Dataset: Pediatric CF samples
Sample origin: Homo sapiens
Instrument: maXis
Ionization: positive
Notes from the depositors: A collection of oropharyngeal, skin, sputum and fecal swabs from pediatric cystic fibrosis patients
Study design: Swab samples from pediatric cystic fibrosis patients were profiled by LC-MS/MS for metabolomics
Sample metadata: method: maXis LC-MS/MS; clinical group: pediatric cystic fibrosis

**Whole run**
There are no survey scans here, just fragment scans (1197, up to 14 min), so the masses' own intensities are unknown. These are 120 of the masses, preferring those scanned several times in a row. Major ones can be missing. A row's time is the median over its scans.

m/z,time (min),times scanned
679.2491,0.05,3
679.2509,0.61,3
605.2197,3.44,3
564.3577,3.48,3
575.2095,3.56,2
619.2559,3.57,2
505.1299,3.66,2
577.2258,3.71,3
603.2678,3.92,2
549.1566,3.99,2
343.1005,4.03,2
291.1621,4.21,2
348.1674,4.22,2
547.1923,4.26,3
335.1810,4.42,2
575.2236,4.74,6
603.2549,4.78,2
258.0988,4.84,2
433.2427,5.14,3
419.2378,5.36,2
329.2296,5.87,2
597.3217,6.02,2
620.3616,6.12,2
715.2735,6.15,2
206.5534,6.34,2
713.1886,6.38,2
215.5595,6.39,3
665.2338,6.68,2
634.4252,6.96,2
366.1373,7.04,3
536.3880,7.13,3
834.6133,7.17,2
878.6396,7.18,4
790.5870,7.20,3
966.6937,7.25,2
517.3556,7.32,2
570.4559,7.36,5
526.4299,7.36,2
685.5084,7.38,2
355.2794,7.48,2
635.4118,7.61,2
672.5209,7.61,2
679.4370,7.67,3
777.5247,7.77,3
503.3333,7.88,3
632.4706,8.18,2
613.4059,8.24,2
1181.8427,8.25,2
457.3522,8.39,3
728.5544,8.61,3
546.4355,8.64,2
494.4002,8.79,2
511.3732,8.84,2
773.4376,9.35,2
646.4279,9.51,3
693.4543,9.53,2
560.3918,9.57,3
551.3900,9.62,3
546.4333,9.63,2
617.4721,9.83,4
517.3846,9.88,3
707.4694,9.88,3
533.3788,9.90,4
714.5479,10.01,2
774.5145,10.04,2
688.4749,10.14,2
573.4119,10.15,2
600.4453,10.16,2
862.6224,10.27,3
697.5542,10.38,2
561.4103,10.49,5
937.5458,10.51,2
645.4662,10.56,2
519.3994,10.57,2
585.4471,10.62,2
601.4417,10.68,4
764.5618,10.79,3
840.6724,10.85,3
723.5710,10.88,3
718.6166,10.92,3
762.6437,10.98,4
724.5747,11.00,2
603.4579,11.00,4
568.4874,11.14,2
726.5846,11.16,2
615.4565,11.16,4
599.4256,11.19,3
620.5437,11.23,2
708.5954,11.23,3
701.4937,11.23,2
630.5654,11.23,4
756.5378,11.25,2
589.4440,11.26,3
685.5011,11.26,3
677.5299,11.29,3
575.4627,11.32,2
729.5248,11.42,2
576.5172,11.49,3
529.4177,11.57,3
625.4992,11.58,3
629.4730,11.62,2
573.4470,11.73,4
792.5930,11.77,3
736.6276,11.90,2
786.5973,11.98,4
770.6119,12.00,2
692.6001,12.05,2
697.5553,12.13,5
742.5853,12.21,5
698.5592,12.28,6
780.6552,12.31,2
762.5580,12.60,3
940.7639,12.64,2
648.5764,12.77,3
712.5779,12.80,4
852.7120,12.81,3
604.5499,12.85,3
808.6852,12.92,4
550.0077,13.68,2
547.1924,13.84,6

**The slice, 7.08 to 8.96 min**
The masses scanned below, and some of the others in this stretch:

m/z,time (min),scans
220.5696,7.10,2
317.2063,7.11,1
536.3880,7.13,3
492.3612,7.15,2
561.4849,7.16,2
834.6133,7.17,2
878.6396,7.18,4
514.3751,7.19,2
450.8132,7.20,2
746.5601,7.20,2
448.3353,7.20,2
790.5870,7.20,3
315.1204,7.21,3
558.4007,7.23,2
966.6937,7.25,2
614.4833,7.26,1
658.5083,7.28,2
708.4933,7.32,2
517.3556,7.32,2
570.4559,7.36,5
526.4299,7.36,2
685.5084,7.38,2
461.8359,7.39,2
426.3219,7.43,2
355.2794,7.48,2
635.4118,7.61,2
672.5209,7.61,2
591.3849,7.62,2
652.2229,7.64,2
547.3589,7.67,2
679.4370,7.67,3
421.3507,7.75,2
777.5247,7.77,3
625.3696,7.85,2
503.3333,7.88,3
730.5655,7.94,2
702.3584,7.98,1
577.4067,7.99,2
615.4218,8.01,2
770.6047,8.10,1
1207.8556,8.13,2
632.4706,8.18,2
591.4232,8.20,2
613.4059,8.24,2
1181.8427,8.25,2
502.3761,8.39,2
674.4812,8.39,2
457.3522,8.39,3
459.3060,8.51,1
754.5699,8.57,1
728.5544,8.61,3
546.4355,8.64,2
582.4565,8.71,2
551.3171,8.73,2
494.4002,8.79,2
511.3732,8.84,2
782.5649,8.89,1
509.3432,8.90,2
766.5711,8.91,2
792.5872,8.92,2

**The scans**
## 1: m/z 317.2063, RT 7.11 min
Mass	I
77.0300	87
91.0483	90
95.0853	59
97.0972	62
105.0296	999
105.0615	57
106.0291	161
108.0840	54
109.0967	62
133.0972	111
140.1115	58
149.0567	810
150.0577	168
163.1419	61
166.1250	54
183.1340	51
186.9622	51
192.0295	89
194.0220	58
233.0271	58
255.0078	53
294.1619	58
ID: Best ion formula, uncertain: C18H30NaO3+. This ion alone may not settle the call.

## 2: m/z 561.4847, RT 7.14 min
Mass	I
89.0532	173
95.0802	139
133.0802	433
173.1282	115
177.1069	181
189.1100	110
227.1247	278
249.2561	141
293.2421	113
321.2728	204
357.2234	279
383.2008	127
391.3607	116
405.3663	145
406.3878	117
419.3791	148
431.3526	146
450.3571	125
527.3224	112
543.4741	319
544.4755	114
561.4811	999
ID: Best ion formula, uncertain: C36H65O4+. This scan alone may not settle the call.

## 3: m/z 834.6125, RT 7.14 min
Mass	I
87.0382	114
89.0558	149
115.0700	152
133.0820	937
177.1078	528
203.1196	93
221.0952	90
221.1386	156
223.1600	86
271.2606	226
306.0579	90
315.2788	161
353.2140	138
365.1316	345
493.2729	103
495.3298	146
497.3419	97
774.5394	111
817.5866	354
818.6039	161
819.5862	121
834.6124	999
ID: Best ion formula, uncertain: C41H88NO15+. This scan alone may not settle the call.

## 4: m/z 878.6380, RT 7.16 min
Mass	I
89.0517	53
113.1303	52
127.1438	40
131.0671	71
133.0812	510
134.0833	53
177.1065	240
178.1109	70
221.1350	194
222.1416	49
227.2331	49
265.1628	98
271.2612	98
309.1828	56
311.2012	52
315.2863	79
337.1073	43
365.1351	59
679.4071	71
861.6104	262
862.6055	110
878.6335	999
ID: Best ion formula, uncertain: C43H92NO16+.

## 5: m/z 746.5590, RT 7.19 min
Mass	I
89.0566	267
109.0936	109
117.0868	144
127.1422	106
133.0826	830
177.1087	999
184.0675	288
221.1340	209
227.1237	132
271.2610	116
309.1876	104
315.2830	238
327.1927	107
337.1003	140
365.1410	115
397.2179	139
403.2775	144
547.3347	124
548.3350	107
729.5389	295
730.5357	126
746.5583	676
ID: Best ion formula, uncertain: C37H80NO13+. This scan alone may not settle the call. Much of the strong signal is not assigned to this ion.

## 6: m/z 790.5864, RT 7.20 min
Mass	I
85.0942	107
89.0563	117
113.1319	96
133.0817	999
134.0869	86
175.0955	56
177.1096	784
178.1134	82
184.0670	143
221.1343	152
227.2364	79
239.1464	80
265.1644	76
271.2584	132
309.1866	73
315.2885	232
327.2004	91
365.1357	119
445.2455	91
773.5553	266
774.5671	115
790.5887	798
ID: Best ion formula, uncertain: C39H84NO14+. This scan alone may not settle the call. Much of the strong signal is not assigned to this ion.

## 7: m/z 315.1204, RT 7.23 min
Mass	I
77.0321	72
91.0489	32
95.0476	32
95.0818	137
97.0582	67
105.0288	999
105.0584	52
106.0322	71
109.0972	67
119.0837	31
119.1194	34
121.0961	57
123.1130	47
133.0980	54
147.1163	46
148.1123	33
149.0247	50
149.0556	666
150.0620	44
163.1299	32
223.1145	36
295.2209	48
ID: Composition C18H19O5+; not identified further. This scan alone may not settle the call. Much of the strong signal is not assigned to this ion.

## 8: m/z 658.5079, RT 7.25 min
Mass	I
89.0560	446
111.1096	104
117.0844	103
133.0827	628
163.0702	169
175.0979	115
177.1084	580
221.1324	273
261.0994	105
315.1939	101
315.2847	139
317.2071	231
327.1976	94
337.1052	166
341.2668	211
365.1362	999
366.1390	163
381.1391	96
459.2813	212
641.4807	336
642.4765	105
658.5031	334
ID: Composition C33H72NO11+; not identified further. This scan alone may not settle the call. Much of the strong signal is not assigned to this ion.

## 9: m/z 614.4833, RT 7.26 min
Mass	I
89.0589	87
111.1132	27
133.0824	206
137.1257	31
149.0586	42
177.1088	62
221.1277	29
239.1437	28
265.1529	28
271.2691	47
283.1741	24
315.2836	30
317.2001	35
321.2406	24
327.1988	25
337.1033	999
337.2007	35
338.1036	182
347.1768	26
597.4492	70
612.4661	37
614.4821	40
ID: Best ion formula, uncertain: C31H68NO10+.

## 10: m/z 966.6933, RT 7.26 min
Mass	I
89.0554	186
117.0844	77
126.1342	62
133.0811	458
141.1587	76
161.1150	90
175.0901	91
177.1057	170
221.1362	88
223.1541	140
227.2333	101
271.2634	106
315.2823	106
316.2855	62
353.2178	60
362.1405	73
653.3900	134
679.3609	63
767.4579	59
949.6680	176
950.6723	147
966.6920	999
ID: Precursor loses NH3 to 949.6680.

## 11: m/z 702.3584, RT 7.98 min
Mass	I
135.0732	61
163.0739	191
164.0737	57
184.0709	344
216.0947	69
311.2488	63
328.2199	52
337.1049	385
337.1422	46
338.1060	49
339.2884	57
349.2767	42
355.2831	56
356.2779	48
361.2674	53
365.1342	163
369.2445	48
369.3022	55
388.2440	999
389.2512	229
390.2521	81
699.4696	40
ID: Unknown.

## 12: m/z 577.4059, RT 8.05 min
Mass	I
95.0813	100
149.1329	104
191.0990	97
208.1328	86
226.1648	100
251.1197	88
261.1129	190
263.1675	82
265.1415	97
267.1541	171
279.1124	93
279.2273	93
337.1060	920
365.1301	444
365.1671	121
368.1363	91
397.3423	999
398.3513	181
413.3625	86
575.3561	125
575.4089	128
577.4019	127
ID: Best ion formula, uncertain: C34H57O7+. This scan alone may not settle the call. Much of the strong signal is not assigned to this ion.

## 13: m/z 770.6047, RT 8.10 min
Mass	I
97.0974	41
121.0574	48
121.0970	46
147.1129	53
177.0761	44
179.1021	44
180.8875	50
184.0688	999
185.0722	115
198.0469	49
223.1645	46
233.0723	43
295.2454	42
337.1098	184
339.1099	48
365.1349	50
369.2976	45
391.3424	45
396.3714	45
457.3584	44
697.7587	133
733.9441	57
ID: Best ion formula, uncertain: C44H85NO7P+.

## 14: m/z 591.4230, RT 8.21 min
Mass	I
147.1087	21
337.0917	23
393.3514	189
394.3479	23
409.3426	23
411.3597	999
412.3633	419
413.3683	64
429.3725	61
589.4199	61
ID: C35H59O7+; most likely C35H58O7 as [M+H]+. No structure assigned. Estimated probability 0.92.
Possible structures for C35H58O7 [M+H]+ (probability):
- CCC(CCC(C)C1CCC2C3C(=O)C=C4CC(OC5OC(CO)C(O)C(O)C5O)CCC4(C)C3CCC12C)C(C)C: 0.47
- something else: 0.53
Assigned peaks:
- 429.3725 C29H49O2+
- 411.3597 C29H47O+
- 393.3514 C29H45+

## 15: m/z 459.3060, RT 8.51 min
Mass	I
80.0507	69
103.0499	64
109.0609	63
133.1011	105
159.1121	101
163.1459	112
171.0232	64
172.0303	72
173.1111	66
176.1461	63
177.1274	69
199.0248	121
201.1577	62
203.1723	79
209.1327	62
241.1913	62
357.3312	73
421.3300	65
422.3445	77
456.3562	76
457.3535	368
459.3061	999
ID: Low-mass fragments fit 133.1011 C10H13+, 103.0499 C3H7N2O2+.

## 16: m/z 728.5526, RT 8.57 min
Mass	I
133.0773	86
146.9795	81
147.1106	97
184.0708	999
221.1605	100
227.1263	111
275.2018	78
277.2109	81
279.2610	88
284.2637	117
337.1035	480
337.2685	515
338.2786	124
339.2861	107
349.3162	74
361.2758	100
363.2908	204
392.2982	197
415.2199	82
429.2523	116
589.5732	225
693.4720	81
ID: Best ion formula, uncertain: C41H79NO7P+. This scan alone may not settle the call.

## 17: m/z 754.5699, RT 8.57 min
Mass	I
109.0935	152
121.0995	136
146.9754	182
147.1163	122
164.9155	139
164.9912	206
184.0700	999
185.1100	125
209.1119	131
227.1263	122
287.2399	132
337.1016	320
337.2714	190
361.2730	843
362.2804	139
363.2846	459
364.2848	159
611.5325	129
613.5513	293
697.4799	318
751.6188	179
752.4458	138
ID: Best ion formula, uncertain: C43H81NO7P+.

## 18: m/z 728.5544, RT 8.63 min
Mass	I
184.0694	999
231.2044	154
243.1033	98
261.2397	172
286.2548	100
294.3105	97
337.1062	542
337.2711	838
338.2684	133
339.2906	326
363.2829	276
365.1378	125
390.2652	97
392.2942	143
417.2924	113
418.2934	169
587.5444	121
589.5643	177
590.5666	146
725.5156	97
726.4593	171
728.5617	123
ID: Best ion formula, uncertain: C41H79NO7P+.

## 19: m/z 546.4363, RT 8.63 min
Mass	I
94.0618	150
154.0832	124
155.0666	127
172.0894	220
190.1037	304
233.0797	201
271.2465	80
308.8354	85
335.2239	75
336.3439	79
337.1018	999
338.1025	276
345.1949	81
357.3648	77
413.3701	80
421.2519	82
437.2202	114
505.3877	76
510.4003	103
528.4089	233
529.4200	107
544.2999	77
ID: Best ion formula, uncertain: C30H60NO7+. This scan alone may not settle the call. Much of the strong signal is not assigned to this ion.

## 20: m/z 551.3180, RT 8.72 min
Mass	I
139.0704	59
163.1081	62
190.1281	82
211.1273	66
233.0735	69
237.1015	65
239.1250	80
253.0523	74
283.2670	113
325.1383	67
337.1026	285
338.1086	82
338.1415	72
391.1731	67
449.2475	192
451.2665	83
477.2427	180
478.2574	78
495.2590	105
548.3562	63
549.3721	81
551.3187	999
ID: Best ion formula, uncertain: C28H48NaO9+. This ion alone may not settle the call.

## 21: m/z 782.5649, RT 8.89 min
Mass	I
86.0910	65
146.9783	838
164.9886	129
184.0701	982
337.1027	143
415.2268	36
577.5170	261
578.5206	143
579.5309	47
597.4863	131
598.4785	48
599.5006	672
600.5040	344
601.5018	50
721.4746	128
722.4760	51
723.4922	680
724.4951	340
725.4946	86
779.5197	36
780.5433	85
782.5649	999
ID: Composition C42H82NNaO8P+; not identified further. Estimated probability 1.00.
Assigned peaks:
- 782.5649 C42H82NNaO8P+ (precursor)
- 723.4922 C39H73NaO8P+

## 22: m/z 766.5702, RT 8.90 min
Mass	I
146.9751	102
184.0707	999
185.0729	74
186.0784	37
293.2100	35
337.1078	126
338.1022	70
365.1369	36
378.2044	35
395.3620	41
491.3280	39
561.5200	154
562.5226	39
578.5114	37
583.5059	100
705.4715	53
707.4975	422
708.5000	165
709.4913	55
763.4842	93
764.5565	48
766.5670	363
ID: Composition C44H81NO7P+; not identified further.

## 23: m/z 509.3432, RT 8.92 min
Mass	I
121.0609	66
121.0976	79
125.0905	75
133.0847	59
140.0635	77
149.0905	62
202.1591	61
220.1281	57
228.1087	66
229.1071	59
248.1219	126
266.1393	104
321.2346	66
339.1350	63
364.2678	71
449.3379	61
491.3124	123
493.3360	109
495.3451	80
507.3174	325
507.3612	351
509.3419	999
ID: Best ion formula, uncertain: C27H50NaO7+. This ion alone may not settle the call.

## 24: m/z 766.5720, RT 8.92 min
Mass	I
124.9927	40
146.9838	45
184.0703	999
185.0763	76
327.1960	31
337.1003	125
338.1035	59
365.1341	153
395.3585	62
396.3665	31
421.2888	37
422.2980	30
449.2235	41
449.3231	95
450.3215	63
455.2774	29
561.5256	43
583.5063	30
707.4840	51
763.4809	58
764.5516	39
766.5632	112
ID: Composition C44H81NO7P+; not identified further.

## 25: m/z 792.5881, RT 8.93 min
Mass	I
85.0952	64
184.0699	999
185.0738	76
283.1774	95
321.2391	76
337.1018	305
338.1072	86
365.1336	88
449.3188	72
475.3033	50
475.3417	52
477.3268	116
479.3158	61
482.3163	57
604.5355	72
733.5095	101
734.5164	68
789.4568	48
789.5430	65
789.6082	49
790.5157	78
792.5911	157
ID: Best ion formula, uncertain: C46H83NO7P+.

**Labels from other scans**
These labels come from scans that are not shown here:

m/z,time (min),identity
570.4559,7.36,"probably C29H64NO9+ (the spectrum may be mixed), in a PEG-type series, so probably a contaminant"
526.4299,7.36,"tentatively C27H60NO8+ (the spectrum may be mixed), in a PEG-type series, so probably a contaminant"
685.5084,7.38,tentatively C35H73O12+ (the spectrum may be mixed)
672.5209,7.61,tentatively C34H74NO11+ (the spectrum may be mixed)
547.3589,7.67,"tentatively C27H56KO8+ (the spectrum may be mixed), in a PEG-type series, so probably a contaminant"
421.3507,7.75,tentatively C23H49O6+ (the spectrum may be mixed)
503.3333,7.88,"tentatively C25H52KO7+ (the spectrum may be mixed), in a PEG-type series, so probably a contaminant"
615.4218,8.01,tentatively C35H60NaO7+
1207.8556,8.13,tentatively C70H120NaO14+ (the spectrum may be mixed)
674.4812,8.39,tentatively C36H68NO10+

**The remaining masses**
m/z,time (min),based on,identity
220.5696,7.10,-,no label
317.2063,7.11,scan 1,tentatively C18H30NaO3+
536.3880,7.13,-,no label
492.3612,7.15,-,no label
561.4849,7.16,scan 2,tentatively C36H65O4+
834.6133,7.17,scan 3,tentatively C41H88NO15+
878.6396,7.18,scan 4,tentatively C43H92NO16+
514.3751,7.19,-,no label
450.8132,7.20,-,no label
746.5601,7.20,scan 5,tentatively C37H80NO13+ (the spectrum may be mixed)
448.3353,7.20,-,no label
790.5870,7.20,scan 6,tentatively C39H84NO14+ (the spectrum may be mixed)
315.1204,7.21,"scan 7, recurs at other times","probably C18H19O5+ (the spectrum may be mixed) (perhaps background, or a peak's tail)"
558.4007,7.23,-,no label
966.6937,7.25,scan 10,no label
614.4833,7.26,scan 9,"tentatively C31H68NO10+, in a PEG-type series, so probably a contaminant"
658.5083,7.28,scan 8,"probably C33H72NO11+ (the spectrum may be mixed), in a PEG-type series, so probably a contaminant"
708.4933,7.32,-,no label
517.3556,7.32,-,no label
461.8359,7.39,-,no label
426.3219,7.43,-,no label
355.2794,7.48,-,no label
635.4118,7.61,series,"likely a PEG-type polymer or detergent, one of a series 44.026 Da apart in neutral mass"
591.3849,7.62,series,"likely a PEG-type polymer or detergent, one of a series 44.026 Da apart in neutral mass"
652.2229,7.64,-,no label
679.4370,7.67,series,"likely a PEG-type polymer or detergent, one of a series 44.026 Da apart in neutral mass"
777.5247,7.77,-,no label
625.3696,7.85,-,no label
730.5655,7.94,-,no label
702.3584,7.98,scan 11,no label
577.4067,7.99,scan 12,tentatively C34H57O7+ (the spectrum may be mixed)
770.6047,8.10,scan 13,tentatively C44H85NO7P+
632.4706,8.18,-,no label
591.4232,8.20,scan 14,probably C35H58O7 [M+H]+
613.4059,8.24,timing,probably [M+Na]+ of the molecule that gives 591.4232 (C35H58O7)
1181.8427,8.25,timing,probably [2M+H]+ of the molecule that gives 591.4232 (C35H58O7)
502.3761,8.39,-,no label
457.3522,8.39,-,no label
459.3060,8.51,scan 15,no label
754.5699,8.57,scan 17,tentatively C43H81NO7P+
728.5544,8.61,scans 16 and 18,tentatively C41H79NO7P+
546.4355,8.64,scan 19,tentatively C30H60NO7+ (the spectrum may be mixed)
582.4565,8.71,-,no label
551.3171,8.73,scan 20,tentatively C28H48NaO9+
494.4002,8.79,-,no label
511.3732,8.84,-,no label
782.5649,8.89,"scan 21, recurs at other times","C42H82NNaO8P+ (perhaps background, or a peak's tail)"
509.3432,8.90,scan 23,tentatively C27H50NaO7+
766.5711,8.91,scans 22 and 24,probably C44H81NO7P+
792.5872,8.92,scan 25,tentatively C46H83NO7P+

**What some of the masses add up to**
- At 8.20 min, 3 masses probably come from one molecule, C35H58O7: 591.4232 [M+H]+, 613.4059 [M+Na]+ and 1181.8427 [2M+H]+.